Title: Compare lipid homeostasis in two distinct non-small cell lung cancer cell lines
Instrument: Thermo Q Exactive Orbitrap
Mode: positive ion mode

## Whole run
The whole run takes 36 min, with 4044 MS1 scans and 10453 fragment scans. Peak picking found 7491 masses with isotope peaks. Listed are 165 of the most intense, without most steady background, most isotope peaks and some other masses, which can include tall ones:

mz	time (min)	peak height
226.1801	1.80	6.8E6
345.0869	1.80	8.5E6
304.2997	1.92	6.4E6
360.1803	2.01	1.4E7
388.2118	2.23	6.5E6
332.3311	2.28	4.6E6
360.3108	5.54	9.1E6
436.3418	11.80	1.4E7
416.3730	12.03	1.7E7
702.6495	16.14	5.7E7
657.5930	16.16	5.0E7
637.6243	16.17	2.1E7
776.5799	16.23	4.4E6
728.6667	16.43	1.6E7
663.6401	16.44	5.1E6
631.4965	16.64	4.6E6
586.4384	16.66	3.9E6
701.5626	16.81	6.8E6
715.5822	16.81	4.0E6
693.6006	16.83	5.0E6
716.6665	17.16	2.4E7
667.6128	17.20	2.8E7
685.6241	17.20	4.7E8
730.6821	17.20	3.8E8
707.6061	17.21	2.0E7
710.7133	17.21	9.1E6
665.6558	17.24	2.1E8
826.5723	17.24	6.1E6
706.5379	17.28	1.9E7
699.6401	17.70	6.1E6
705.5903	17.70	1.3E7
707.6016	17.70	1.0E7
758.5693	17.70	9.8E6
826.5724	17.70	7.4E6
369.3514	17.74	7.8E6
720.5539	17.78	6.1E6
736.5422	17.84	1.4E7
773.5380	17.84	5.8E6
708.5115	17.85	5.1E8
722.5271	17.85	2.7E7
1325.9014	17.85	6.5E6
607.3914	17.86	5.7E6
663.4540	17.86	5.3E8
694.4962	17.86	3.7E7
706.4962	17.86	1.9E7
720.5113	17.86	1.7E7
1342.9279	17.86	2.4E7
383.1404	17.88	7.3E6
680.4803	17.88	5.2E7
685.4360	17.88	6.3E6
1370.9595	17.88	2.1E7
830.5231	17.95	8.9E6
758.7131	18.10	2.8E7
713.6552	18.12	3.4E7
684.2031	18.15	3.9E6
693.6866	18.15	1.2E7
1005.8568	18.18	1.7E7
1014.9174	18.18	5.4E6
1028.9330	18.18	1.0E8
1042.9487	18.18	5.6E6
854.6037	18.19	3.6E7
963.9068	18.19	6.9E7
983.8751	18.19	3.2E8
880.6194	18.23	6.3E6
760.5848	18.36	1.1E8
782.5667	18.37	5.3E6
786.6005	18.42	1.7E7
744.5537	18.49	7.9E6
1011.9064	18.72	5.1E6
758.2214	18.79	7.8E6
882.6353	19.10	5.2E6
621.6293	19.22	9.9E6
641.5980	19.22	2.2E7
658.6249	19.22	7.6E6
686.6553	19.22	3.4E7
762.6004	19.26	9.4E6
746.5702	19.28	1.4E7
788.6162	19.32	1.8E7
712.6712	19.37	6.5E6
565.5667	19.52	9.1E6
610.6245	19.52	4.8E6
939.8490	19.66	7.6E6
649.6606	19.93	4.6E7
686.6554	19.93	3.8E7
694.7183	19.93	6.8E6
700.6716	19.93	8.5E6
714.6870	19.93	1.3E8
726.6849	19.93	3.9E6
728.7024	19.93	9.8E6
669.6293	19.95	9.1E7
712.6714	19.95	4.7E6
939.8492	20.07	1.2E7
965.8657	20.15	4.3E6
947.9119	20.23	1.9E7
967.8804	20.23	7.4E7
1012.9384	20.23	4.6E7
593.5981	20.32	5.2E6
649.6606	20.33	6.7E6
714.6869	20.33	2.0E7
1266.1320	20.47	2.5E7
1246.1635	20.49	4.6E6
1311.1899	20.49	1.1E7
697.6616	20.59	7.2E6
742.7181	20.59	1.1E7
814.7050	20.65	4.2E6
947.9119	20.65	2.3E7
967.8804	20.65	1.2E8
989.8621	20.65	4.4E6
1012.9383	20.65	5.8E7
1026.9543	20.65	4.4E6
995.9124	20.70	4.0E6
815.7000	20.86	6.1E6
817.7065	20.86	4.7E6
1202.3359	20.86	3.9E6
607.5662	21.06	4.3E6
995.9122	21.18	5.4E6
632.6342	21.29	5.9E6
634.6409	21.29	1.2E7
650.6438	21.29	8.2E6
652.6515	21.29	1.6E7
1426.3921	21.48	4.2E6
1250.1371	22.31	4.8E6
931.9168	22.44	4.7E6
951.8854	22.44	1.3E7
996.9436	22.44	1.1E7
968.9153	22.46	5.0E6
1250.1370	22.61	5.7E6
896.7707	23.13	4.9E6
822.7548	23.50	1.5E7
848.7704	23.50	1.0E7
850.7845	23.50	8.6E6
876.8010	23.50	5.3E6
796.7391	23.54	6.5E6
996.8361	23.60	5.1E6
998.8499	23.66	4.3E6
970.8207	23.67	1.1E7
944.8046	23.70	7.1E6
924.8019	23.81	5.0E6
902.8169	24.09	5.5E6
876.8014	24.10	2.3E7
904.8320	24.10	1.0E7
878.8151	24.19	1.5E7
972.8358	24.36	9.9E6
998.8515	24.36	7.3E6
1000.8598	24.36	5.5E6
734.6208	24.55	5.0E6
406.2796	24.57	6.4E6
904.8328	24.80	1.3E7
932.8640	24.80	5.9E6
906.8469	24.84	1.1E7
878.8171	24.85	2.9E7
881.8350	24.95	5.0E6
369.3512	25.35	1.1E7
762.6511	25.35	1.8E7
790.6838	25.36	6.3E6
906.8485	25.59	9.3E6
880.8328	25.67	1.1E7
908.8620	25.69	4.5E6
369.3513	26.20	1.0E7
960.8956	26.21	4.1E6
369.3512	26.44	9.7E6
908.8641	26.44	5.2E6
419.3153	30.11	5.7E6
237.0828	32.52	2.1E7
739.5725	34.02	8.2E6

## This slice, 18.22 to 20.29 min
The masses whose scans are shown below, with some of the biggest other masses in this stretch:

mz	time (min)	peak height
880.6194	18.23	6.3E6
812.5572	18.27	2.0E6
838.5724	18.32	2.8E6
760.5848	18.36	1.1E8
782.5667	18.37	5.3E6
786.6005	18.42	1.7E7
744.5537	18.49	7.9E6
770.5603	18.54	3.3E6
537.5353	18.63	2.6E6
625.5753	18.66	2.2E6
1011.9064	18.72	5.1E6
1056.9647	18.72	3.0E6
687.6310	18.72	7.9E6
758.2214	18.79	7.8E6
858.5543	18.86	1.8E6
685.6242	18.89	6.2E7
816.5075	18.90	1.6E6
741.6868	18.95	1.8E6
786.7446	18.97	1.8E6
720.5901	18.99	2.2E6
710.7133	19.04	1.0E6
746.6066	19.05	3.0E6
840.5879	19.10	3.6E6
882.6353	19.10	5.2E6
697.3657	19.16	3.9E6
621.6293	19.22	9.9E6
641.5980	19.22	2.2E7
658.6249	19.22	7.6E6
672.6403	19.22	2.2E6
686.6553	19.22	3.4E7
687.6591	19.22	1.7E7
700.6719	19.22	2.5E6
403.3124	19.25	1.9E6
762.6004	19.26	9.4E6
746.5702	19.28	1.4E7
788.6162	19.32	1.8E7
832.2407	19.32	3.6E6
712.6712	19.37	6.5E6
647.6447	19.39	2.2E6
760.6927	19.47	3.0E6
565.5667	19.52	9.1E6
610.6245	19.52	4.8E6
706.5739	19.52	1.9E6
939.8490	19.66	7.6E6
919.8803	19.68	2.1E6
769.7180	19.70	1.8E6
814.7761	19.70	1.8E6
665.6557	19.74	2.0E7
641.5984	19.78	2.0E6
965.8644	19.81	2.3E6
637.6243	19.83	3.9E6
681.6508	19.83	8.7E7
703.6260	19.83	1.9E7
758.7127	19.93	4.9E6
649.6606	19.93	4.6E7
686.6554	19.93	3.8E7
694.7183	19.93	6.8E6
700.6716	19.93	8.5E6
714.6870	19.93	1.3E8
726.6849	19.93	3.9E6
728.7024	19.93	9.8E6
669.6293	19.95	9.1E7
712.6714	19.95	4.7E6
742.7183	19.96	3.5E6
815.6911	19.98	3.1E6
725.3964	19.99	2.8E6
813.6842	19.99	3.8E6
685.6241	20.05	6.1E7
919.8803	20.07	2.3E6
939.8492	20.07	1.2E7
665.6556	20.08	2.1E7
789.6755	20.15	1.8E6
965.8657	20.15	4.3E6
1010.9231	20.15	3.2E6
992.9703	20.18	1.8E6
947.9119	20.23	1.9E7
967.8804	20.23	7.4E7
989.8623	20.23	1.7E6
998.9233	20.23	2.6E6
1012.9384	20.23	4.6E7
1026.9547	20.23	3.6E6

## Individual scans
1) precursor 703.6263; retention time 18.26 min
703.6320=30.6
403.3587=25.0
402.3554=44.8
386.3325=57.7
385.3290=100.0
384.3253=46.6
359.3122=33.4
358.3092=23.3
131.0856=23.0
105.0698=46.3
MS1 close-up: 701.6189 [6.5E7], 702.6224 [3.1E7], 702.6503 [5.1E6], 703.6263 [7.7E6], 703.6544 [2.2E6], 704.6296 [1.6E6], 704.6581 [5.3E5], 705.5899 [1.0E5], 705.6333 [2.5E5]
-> By mass alone: 131.0856 C10H11+, 105.0698 C8H9+.

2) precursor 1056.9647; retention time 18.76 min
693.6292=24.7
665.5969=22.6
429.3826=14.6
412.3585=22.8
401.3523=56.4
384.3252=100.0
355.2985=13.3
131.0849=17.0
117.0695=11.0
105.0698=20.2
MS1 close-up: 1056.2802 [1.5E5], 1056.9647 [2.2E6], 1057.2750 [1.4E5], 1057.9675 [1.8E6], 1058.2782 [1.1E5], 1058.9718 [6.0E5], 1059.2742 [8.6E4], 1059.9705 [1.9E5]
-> By mass alone: 131.0849 C10H11+, 117.0695 C9H9+, 105.0698 C8H9+.

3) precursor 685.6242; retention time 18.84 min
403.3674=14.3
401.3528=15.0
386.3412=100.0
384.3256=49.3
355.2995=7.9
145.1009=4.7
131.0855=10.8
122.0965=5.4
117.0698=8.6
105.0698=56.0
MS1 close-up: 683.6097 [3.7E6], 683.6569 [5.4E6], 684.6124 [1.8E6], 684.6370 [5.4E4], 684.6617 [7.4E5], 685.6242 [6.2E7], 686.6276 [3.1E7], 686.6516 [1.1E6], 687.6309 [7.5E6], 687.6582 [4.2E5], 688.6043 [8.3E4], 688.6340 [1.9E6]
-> Best ion formula, uncertain: C44H81N2O3+. Estimated probability 0.67.
Structure candidates for C44H80N2O3 [M+H]+, most likely first: CCCCCCCCCCCCCCCCCC(=O)NCc1cccc(CNC(=O)CCCCCCCCCCC(O)CCCCCC)c1, p=15%; CCCCCCCCCCCCCCCCCC(=O)NCc1ccc(CNC(=O)CCCCCCCCCCC(O)CCCCCC)cc1 (in silico), p=4%; something else, p=81%
Peak assignments: 403.3674: C26H47N2O+; 401.3528: C26H45N2O+; 386.3412: C26H44NO+; 384.3256: C26H42NO+; 355.2995: C25H39O+; 145.1009: C11H13+; 131.0855: C10H11+; 122.0965: C8H12N+; 117.0698: C9H9+; 105.0698: C8H9+

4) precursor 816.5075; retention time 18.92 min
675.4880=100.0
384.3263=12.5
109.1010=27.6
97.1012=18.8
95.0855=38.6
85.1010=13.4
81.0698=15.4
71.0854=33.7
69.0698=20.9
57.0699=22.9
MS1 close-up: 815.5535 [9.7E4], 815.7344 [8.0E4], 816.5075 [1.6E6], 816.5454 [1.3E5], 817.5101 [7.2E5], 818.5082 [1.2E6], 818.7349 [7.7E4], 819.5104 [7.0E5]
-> Mass differences fit C2H8NO4P to 675.4880. By mass alone: 109.1010 C8H13+, 97.1012 C7H13+, 95.0855 C7H11+, 85.1010 C6H13+, 81.0698 C6H9+, 71.0854 C5H11+, 69.0698 C5H9+, 57.0699 C4H9+.

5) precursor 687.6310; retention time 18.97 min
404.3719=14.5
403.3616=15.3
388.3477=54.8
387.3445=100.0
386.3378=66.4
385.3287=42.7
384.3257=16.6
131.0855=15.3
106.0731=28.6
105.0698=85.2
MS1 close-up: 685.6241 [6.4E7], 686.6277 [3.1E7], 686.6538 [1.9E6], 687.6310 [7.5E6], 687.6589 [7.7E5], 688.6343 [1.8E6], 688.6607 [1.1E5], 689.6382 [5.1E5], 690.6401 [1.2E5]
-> By mass alone: 131.0855 C10H11+, 105.0698 C8H9+.

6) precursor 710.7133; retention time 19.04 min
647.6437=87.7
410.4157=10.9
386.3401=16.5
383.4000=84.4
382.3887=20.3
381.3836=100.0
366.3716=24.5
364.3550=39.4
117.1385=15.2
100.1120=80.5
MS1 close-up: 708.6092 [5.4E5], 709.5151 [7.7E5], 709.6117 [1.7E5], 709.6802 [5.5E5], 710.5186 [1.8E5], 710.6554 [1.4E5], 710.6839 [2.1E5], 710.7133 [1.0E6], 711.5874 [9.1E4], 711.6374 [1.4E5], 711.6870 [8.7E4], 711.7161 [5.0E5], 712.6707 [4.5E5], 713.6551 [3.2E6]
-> Best ion formula, uncertain: C44H92N3O3+. This ion alone may not settle the call. Estimated probability 0.78.
Peak assignments: 647.6437: C42H83N2O2+; 386.3401: C26H44NO+; 383.4000: C24H51N2O+; 381.3836: C24H49N2O+; 366.3716: C24H48NO+; 117.1385: C6H17N2+; 100.1120: C6H14N+

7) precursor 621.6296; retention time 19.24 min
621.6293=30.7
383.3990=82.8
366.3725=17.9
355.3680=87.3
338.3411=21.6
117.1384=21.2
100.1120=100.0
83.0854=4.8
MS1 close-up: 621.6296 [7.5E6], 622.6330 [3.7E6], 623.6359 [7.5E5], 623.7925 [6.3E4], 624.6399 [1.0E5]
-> Likely formula C40H80N2O2 ([M+H]+, ion C40H81N2O2+). Estimated probability 0.99.
Structure candidates for C40H80N2O2 [M+H]+, most likely first: CCCCCCCCCCCCCCCCCC(=O)NCCCCCCNC(=O)CCCCCCCCCCCCCCC (in silico), p=19%; N-[(5R)-5-(hexadecanoylamino)hexyl]octadecanamide, CCCCCCCCCCCCCCCCCC(=O)NCCCCC(C)NC(=O)CCCCCCCCCCCCCCC, p=7%; N-[(2R)-6-(hexadecanoylamino)hexan-2-yl]octadecanamide, CCCCCCCCCCCCCCCCCC(=O)NC(C)CCCCNC(=O)CCCCCCCCCCCCCCC, p=4%; something else, p=70%
Peak assignments: 621.6293: C40H81N2O2+ precursor; 383.3990: C24H51N2O+; 366.3725: C24H48NO+; 355.3680: C22H47N2O+; 338.3411: C22H44NO+; 117.1384: C6H17N2+; 100.1120: C6H14N+; 83.0854: C6H11+

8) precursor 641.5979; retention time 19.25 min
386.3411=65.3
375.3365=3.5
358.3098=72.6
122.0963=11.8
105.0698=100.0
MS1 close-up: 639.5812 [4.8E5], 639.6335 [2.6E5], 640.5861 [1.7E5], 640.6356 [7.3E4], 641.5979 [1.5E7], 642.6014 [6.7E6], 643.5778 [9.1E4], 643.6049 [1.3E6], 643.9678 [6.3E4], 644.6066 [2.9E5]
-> Likely formula C42H76N2O2 ([M+H]+, ion C42H77N2O2+). Estimated probability 0.91.
Structure candidates for C42H76N2O2 [M+H]+, most likely first: CCCCCCCCCCCCCCCCCC(=O)NCc1cccc(CNC(=O)CCCCCCCCCCCCCCC)c1 (in silico), p=21%; something else, p=79%
Peak assignments: 386.3411: C26H44NO+; 358.3098: C24H40NO+; 122.0963: C8H12N+; 105.0698: C8H9+

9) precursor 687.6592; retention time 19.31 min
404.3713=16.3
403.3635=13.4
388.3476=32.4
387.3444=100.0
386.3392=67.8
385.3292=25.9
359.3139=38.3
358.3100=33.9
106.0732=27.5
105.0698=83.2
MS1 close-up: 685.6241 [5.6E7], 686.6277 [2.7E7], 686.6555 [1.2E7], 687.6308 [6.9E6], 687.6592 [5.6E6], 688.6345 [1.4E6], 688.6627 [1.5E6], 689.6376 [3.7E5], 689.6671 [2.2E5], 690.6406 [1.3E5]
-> By mass alone: 105.0698 C8H9+. The spectrum may be mixed.

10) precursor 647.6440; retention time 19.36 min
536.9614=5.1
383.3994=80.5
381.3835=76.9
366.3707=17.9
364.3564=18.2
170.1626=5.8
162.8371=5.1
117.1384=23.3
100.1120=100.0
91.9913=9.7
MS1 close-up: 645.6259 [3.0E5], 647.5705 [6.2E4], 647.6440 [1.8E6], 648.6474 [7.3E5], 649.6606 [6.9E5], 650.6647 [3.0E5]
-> Likely formula C42H82N2O2 ([M+H]+, ion C42H83N2O2+). Estimated probability 0.95. Likely class: Fatty Acyls.
Structure candidates for C42H82N2O2 [M+H]+, most likely first: CCCCCCCCC=CCCCCCCCC(=O)NCCCCC(C)NC(=O)CCCCCCCCCCCCCCCCC, p=20%; CCCCCCCCC=CCCCCCCCC(=O)NCCCCCCNC(=O)CCCCCCCCCCCCCCCCC (in silico), p=13%; something else, p=67%
Peak assignments: 383.3994: C24H51N2O+; 381.3835: C24H49N2O+; 364.3564: C24H46NO+; 117.1384: C6H17N2+; 100.1120: C6H14N+

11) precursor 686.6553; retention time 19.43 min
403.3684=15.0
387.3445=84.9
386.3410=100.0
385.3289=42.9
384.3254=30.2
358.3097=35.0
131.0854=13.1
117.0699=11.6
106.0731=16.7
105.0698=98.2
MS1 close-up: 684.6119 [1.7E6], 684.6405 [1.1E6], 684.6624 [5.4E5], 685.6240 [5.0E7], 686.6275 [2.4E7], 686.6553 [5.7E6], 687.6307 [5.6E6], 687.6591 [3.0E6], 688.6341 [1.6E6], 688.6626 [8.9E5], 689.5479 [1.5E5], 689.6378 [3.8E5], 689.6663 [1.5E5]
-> Best ion formula, uncertain: C44H84N3O2+. This ion alone may not settle the call. Estimated probability 0.72. The spectrum may be mixed.
Peak assignments: 403.3684: C26H47N2O+; 386.3410: C26H44NO+; 358.3097: C24H40NO+; 131.0854: C10H11+; 117.0699: C9H9+; 105.0698: C8H9+

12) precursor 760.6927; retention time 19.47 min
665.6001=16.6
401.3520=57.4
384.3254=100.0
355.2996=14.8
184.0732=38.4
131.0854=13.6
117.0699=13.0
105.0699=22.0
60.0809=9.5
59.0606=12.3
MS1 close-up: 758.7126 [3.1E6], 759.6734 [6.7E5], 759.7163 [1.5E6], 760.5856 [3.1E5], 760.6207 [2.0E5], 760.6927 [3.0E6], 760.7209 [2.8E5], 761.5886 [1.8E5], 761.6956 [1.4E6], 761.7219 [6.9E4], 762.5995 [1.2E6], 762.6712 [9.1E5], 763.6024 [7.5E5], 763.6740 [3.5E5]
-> By mass alone: 131.0854 C10H11+, 117.0699 C9H9+, 105.0699 C8H9+, 60.0809 C3H10N+, 59.0606 C2H7N2+.

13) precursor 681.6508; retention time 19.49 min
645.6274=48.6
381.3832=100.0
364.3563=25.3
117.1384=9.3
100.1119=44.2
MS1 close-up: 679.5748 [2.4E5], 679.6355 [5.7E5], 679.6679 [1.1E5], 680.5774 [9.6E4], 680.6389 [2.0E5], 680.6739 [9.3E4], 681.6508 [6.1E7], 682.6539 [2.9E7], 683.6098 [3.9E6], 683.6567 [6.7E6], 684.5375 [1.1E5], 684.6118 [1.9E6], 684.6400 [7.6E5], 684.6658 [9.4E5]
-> [M+H]+ of C42H84N2O4; a weak lead is CCCCCCC(O)CCCCCCCCCCC(=O)NCCCCCCNC(=O)CCCCCCCCCCC(O)CCCCCC or something close to it. Estimated probability 0.51. Likely class: Fatty Acyls.
Peak assignments: 645.6274: C42H81N2O2+ loss of 2 H2O; 381.3832: C24H49N2O+; 364.3563: C24H46NO+; 117.1384: C6H17N2+; 100.1119: C6H14N+

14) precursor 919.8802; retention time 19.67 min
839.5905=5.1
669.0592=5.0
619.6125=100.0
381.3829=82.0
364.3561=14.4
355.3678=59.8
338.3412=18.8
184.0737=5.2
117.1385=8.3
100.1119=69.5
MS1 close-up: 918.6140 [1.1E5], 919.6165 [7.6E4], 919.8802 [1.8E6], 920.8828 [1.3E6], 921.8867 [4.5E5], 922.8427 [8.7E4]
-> By mass alone: 117.1385 C6H17N2+, 100.1119 C6H14N+.

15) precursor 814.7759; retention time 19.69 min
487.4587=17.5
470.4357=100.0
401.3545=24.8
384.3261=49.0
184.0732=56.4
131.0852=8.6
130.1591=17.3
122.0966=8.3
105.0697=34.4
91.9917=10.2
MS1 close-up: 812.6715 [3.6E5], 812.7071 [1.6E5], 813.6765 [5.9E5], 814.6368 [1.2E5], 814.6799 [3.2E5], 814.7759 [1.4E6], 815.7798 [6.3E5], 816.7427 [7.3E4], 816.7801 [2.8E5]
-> By mass alone: 131.0852 C10H11+, 130.1591 C8H20N+, 122.0966 C8H12N+, 105.0697 C8H9+.

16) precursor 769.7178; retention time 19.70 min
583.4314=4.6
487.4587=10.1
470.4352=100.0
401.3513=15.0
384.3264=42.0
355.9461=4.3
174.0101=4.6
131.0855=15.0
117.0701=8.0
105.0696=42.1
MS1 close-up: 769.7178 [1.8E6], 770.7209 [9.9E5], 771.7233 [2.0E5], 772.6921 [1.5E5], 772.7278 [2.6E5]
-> A weak lead: Cer 50:6;O2, C50H89NO3, [M+NH4]+. Estimated probability 0.64.
Peak assignments: 470.4352: C32H56NO+; 401.3513: C26H45N2O+; 384.3264: C26H42NO+; 131.0855: C10H11+; 117.0701: C9H9+; 105.0696: C8H9+

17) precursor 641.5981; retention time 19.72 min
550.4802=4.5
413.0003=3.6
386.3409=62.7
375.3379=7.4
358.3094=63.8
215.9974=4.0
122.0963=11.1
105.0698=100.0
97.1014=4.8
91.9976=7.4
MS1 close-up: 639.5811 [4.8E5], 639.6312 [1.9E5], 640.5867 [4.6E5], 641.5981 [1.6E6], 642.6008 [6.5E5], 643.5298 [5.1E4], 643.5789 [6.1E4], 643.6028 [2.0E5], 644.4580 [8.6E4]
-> Likely formula C42H76N2O2 ([M+H]+, ion C42H77N2O2+). Estimated probability 0.90.
Structure candidates for C42H76N2O2 [M+H]+, most likely first: CCCCCCCCCCCCCCCCCC(=O)NCc1cccc(CNC(=O)CCCCCCCCCCCCCCC)c1 (in silico), p=21%; something else, p=79%
Peak assignments: 386.3409: C26H44NO+; 375.3379: C24H43N2O+; 358.3094: C24H40NO+; 122.0963: C8H12N+; 105.0698: C8H9+; 97.1014: C7H13+

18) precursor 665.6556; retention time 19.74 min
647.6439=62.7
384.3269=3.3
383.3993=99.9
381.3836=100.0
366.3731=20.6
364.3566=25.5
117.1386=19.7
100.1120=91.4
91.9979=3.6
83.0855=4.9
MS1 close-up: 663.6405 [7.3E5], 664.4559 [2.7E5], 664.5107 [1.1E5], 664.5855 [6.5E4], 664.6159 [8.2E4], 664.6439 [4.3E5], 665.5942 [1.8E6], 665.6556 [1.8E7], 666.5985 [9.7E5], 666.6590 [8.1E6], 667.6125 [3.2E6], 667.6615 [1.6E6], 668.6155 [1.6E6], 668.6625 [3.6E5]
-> Likely formula C42H84N2O3 ([M+H]+, ion C42H85N2O3+). Estimated probability 0.99.
Structure candidates for C42H84N2O3 [M+H]+, most likely first: CCCCCCCCCCCCCCCCCC(=O)NCCCCCCNC(=O)CCCCCCCCCCC(O)CCCCCC (in silico), p=18%; CCCCCCCCCCCCCCCCCC(=O)NCCCCCCNC(=O)CC(O)CCCCCCCCCCCCCCC (in silico), p=3%; something else, p=79%
Peak assignments: 647.6439: C42H83N2O2+ loss of H2O; 383.3993: C24H51N2O+; 381.3836: C24H49N2O+; 366.3731: C24H48NO+; 364.3566: C24H46NO+; 117.1386: C6H17N2+; 100.1120: C6H14N+; 83.0855: C6H11+

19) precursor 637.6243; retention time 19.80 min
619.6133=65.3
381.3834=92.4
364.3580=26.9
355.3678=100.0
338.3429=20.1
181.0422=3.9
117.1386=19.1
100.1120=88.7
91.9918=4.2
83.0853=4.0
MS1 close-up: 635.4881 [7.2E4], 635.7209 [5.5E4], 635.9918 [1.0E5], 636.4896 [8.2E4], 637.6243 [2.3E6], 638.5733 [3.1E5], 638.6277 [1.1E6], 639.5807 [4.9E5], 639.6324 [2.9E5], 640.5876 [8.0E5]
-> Likely formula C40H80N2O3 ([M+H]+, ion C40H81N2O3+). Estimated probability 0.98. Likely class: Fatty Acyls.
Peak assignments: 619.6133: C40H79N2O2+ loss of H2O; 381.3834: C24H49N2O+; 364.3580: C24H46NO+; 355.3678: C22H47N2O+; 117.1386: C6H17N2+; 100.1120: C6H14N+

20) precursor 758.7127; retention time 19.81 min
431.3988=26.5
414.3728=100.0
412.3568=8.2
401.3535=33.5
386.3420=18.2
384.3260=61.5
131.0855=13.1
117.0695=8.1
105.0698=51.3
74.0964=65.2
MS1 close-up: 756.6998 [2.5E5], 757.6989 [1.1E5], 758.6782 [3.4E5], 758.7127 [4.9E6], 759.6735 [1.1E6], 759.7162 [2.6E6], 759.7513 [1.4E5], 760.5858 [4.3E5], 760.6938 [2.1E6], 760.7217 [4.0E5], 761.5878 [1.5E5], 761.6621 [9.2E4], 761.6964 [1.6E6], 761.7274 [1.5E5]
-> Candidate ion formulas, none certain: C48H92N3O3+ 0.35. By mass alone: 131.0855 C10H11+, 117.0695 C9H9+, 105.0698 C8H9+, 74.0964 C4H12N+.

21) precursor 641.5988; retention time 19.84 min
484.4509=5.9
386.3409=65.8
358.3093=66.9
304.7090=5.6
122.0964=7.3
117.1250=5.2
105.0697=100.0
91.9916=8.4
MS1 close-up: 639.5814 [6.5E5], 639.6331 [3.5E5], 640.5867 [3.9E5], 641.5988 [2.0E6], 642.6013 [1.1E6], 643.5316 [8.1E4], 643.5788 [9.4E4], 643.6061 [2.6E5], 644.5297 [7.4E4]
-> Likely formula C42H76N2O2 ([M+H]+, ion C42H77N2O2+). Estimated probability 0.90.
Structure candidates for C42H76N2O2 [M+H]+, most likely first: CCCCCCCCCCCCCCCCCC(=O)NCc1cccc(CNC(=O)CCCCCCCCCCCCCCC)c1 (in silico), p=21%; something else, p=79%
Peak assignments: 484.4509: C33H58NO+; 386.3409: C26H44NO+; 358.3093: C24H40NO+; 122.0964: C8H12N+; 105.0697: C8H9+

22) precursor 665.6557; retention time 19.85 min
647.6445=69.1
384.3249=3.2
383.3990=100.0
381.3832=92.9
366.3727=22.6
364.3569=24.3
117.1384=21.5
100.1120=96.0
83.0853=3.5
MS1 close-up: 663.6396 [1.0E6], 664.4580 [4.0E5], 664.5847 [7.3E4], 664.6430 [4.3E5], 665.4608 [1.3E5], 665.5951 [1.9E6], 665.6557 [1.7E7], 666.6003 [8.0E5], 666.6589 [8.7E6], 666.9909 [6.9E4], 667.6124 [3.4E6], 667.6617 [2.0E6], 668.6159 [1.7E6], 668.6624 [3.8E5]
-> Likely formula C42H84N2O3 ([M+H]+, ion C42H85N2O3+). Estimated probability 0.99. Likely class: Fatty Acyls.
Structure candidates for C42H84N2O3 [M+H]+, most likely first: CCCCCCCCCCCCCCCCCC(=O)NCCCCCCNC(=O)CCCCCCCCCCC(O)CCCCCC (in silico), p=18%; CCCCCCCCCCCCCCCCCC(=O)NCCCCCCNC(=O)CC(O)CCCCCCCCCCCCCCC (in silico), p=3%; something else, p=79%
Peak assignments: 647.6445: C42H83N2O2+ loss of H2O; 383.3990: C24H51N2O+; 381.3832: C24H49N2O+; 366.3727: C24H48NO+; 364.3569: C24H46NO+; 117.1384: C6H17N2+; 100.1120: C6H14N+

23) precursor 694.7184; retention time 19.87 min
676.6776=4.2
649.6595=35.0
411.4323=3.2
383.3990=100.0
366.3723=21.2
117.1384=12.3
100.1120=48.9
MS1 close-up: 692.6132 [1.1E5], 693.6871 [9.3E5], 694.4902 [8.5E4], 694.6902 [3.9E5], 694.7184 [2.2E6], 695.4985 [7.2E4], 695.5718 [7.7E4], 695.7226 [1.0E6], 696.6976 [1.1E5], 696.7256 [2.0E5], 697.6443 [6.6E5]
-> Formula C44H91N3O2 ([M+H]+), rings plus double bonds: 1. No structure assigned.
Peak assignments: 649.6595: C42H85N2O2+ loss of C2H7N; 383.3990: C24H51N2O+; 366.3723: C24H48NO+; 117.1384: C6H17N2+; 100.1120: C6H14N+

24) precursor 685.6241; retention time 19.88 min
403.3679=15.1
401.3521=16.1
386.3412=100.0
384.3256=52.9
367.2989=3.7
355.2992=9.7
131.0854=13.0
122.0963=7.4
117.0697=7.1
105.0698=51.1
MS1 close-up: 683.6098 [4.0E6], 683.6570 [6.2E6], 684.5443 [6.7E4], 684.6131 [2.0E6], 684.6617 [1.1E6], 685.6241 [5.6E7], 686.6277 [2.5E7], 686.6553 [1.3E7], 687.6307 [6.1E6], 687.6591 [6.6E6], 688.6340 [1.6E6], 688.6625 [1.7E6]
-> Best ion formula, uncertain: C44H81N2O3+. Estimated probability 0.67.
Structure candidates for C44H80N2O3 [M+H]+, most likely first: CCCCCCCCCCCCCCCCCC(=O)NCc1cccc(CNC(=O)CCCCCCCCCCC(O)CCCCCC)c1, p=15%; CCCCCCCCCCCCCCCCCC(=O)NCc1ccc(CNC(=O)CCCCCCCCCCC(O)CCCCCC)cc1 (in silico), p=4%; something else, p=81%
Peak assignments: 403.3679: C26H47N2O+; 401.3521: C26H45N2O+; 386.3412: C26H44NO+; 384.3256: C26H42NO+; 355.2992: C25H39O+; 131.0854: C10H11+; 122.0963: C8H12N+; 117.0697: C9H9+; 105.0698: C8H9+

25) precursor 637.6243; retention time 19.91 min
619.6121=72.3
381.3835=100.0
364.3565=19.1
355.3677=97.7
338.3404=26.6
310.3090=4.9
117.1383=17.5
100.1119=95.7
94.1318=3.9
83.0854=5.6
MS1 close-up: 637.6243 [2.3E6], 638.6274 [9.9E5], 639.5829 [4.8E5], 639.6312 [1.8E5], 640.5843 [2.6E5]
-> Likely formula C40H80N2O3 ([M+H]+, ion C40H81N2O3+). Estimated probability 0.98. Likely class: Fatty Acyls.
Peak assignments: 619.6121: C40H79N2O2+ loss of H2O; 381.3835: C24H49N2O+; 364.3565: C24H46NO+; 355.3677: C22H47N2O+; 338.3404: C22H44NO+; 310.3090: C20H40NO+; 117.1383: C6H17N2+; 100.1119: C6H14N+; 83.0854: C6H11+

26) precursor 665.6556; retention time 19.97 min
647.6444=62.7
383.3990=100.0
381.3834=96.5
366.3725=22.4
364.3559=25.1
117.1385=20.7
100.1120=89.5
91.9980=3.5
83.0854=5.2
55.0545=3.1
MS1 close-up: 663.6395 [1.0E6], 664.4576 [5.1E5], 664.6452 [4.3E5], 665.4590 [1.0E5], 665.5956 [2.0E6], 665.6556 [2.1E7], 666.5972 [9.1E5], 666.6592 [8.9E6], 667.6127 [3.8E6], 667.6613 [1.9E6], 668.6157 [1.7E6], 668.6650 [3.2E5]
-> Likely formula C42H84N2O3 ([M+H]+, ion C42H85N2O3+). Estimated probability 0.99. Likely class: Fatty Acyls.
Structure candidates for C42H84N2O3 [M+H]+, most likely first: CCCCCCCCCCCCCCCCCC(=O)NCCCCCCNC(=O)CCCCCCCCCCC(O)CCCCCC (in silico), p=18%; CCCCCCCCCCCCCCCCCC(=O)NCCCCCCNC(=O)CC(O)CCCCCCCCCCCCCCC (in silico), p=3%; something else, p=79%
Peak assignments: 647.6444: C42H83N2O2+ loss of H2O; 383.3990: C24H51N2O+; 381.3834: C24H49N2O+; 366.3725: C24H48NO+; 364.3559: C24H46NO+; 117.1385: C6H17N2+; 100.1120: C6H14N+; 83.0854: C6H11+

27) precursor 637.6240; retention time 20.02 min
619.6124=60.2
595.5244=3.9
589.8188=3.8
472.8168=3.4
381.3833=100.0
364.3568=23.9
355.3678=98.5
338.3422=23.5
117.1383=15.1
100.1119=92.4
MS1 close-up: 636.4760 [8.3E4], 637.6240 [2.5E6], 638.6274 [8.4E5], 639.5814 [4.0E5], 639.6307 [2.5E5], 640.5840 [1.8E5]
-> Likely formula C40H80N2O3 ([M+H]+, ion C40H81N2O3+). Estimated probability 0.98. Likely class: Fatty Acyls.
Peak assignments: 619.6124: C40H79N2O2+ loss of H2O; 381.3833: C24H49N2O+; 364.3568: C24H46NO+; 355.3678: C22H47N2O+; 338.3422: C22H44NO+; 117.1383: C6H17N2+; 100.1119: C6H14N+

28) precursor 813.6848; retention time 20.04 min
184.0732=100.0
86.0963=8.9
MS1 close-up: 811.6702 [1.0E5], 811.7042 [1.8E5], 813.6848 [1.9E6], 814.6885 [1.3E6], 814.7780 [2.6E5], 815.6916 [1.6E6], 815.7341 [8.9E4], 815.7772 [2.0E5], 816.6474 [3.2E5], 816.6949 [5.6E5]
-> Level 3: SM 42:2;O2 | C47H93N2O6P | [M+H]+.
Peak assignments: 184.0732: C5H15NO4P+; 86.0963: C5H12N+

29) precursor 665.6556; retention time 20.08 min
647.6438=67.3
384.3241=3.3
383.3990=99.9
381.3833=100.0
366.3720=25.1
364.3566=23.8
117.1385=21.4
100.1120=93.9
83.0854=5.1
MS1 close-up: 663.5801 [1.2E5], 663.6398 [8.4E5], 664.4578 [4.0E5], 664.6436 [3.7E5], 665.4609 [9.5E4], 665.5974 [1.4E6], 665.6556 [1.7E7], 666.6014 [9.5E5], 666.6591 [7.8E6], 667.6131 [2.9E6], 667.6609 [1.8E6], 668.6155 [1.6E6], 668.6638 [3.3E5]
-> Likely formula C42H84N2O3 ([M+H]+, ion C42H85N2O3+). Estimated probability 0.99. Likely class: Fatty Acyls.
Structure candidates for C42H84N2O3 [M+H]+, most likely first: CCCCCCCCCCCCCCCCCC(=O)NCCCCCCNC(=O)CCCCCCCCCCC(O)CCCCCC (in silico), p=18%; CCCCCCCCCCCCCCCCCC(=O)NCCCCCCNC(=O)CC(O)CCCCCCCCCCCCCCC (in silico), p=3%; something else, p=79%
Peak assignments: 647.6438: C42H83N2O2+ loss of H2O; 383.3990: C24H51N2O+; 381.3833: C24H49N2O+; 366.3720: C24H48NO+; 364.3566: C24H46NO+; 117.1385: C6H17N2+; 100.1120: C6H14N+; 83.0854: C6H11+

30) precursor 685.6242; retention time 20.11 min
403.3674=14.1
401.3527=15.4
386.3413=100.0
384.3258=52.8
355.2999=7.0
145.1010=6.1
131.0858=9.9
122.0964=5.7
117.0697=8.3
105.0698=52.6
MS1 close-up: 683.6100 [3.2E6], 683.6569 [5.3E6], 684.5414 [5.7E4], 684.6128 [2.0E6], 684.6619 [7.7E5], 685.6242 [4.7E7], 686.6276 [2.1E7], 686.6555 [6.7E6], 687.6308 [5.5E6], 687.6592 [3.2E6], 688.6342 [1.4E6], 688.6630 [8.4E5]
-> Best ion formula, uncertain: C44H81N2O3+. Estimated probability 0.67.
Structure candidates for C44H80N2O3 [M+H]+, most likely first: CCCCCCCCCCCCCCCCCC(=O)NCc1cccc(CNC(=O)CCCCCCCCCCC(O)CCCCCC)c1, p=15%; CCCCCCCCCCCCCCCCCC(=O)NCc1ccc(CNC(=O)CCCCCCCCCCC(O)CCCCCC)cc1 (in silico), p=4%; something else, p=81%
Peak assignments: 403.3674: C26H47N2O+; 401.3527: C26H45N2O+; 386.3413: C26H44NO+; 384.3258: C26H42NO+; 355.2999: C25H39O+; 145.1010: C11H13+; 131.0858: C10H11+; 122.0964: C8H12N+; 117.0697: C9H9+; 105.0698: C8H9+

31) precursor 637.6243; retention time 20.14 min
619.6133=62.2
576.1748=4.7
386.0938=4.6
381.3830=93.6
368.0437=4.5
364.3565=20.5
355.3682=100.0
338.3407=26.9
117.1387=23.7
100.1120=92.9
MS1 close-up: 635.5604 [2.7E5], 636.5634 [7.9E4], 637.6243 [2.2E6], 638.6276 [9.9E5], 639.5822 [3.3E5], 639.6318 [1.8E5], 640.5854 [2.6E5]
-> Likely formula C40H80N2O3 ([M+H]+, ion C40H81N2O3+). Estimated probability 0.98. Likely class: Fatty Acyls.
Peak assignments: 619.6133: C40H79N2O2+ loss of H2O; 381.3830: C24H49N2O+; 364.3565: C24H46NO+; 355.3682: C22H47N2O+; 338.3407: C22H44NO+; 117.1387: C6H17N2+; 100.1120: C6H14N+

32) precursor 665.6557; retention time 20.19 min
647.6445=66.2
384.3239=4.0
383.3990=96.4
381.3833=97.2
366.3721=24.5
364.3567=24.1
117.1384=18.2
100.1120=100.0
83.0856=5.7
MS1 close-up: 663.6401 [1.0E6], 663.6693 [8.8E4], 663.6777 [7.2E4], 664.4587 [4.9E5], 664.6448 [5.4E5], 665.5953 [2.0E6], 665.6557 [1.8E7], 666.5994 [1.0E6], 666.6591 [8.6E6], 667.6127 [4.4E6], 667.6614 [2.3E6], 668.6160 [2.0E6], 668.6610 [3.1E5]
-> Likely formula C42H84N2O3 ([M+H]+, ion C42H85N2O3+). Estimated probability 0.99. Likely class: Fatty Acyls.
Structure candidates for C42H84N2O3 [M+H]+, most likely first: CCCCCCCCCCCCCCCCCC(=O)NCCCCCCNC(=O)CCCCCCCCCCC(O)CCCCCC (in silico), p=18%; CCCCCCCCCCCCCCCCCC(=O)NCCCCCCNC(=O)CC(O)CCCCCCCCCCCCCCC (in silico), p=3%; something else, p=79%
Peak assignments: 647.6445: C42H83N2O2+ loss of H2O; 383.3990: C24H51N2O+; 381.3833: C24H49N2O+; 366.3721: C24H48NO+; 364.3567: C24H46NO+; 117.1384: C6H17N2+; 100.1120: C6H14N+; 83.0856: C6H11+

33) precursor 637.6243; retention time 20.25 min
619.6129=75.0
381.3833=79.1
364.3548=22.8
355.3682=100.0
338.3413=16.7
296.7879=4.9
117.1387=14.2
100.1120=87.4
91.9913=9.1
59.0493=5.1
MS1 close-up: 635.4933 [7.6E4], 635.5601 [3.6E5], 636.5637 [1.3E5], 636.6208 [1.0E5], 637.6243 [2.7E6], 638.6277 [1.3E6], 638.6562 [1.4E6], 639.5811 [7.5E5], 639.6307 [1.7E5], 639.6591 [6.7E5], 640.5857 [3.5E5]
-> Likely formula C40H80N2O3 ([M+H]+, ion C40H81N2O3+). Estimated probability 0.98. Likely class: Fatty Acyls.
Peak assignments: 619.6129: C40H79N2O2+ loss of H2O; 381.3833: C24H49N2O+; 355.3682: C22H47N2O+; 338.3413: C22H44NO+; 117.1387: C6H17N2+; 100.1120: C6H14N+; 59.0493: C3H7O+

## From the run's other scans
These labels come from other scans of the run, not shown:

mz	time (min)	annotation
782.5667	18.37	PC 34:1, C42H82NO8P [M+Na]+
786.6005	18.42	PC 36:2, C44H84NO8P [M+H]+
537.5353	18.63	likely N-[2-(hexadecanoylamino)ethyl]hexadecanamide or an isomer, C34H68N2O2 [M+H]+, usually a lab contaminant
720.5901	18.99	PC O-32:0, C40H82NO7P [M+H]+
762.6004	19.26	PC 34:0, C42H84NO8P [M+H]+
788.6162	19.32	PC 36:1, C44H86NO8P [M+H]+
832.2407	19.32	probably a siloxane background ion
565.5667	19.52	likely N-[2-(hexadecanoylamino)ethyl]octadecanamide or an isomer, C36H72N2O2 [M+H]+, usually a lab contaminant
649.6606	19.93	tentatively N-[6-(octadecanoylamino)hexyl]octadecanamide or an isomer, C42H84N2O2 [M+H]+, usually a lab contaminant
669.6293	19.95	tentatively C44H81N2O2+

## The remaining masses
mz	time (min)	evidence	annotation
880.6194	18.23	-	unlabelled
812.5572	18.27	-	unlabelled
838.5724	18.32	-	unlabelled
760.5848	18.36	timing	probably [M+H]+ of the molecule that gives 782.5667 (PC 34:1)
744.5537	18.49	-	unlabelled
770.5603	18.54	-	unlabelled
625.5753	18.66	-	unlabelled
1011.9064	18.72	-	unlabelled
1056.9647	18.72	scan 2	unlabelled
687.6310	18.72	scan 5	unlabelled
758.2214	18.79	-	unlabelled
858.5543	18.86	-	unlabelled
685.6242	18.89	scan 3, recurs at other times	tentatively C44H81N2O3+ (perhaps background, or a peak's tail)
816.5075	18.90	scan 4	unlabelled
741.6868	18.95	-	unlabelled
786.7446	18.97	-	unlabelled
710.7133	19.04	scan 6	tentatively C44H92N3O3+
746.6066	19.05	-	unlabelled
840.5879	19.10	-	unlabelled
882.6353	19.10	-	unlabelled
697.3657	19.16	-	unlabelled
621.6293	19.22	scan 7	probably C40H80N2O2 [M+H]+
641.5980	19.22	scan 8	probably C42H76N2O2 [M+H]+
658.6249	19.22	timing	probably [M+NH4]+ of the molecule that gives 641.5980 (C42H76N2O2)
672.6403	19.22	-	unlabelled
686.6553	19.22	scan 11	tentatively C44H84N3O2+ (the spectrum may be mixed)
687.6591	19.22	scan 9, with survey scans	probably an isotope peak of 686.6553
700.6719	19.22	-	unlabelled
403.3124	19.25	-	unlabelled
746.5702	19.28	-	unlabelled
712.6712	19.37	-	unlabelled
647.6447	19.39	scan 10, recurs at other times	probably C42H82N2O2 [M+H]+ (perhaps background, or a peak's tail)
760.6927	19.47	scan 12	unlabelled
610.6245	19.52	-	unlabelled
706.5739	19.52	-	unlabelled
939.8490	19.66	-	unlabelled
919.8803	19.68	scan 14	unlabelled
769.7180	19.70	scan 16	tentatively Cer 50:6;O2, C50H89NO3 [M+NH4]+
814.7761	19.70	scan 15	unlabelled
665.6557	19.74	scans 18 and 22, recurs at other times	probably C42H84N2O3 [M+H]+ (perhaps background, or a peak's tail)
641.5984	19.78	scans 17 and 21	probably C42H76N2O2 [M+H]+
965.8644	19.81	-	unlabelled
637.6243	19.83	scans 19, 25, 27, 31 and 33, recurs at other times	probably C40H80N2O3 [M+H]+ (perhaps background, or a peak's tail)
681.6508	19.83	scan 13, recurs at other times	tentatively CCCCCCC(O)CCCCCCCCCCC(=O)NCCCCCCNC(=O)CCCCCCCCCCC(O)CCCCCC or an isomer, C42H84N2O4 [M+H]+, usually a lab contaminant (perhaps background, or a peak's tail)
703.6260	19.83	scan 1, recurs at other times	unlabelled (perhaps background, or a peak's tail)
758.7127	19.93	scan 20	unlabelled
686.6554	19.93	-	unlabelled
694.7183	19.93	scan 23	probably C44H91N3O2 [M+H]+
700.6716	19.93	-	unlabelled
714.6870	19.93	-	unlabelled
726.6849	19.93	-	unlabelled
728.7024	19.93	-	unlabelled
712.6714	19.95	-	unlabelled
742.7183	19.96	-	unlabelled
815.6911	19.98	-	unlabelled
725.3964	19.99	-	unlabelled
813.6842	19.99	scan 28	SM 42:2;O2, C47H93N2O6P [M+H]+
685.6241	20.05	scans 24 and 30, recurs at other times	tentatively C44H81N2O3+ (perhaps background, or a peak's tail)
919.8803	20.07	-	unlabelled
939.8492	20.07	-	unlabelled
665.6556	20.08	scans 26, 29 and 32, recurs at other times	probably C42H84N2O3 [M+H]+ (perhaps background, or a peak's tail)
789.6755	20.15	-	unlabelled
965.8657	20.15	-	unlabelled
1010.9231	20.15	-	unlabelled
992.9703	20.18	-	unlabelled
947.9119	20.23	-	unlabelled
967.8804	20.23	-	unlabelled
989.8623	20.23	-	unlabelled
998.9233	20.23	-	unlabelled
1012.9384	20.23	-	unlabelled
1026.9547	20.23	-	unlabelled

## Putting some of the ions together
- At 18.37 min, 2 masses probably come from one molecule, PC 34:1 (C42H82NO8P): 782.5667 [M+Na]+ and 760.5848 [M+H]+.
- At 19.22 min, 2 masses probably come from one molecule, C42H76N2O2: 641.5980 [M+H]+ and 658.6249 [M+NH4]+.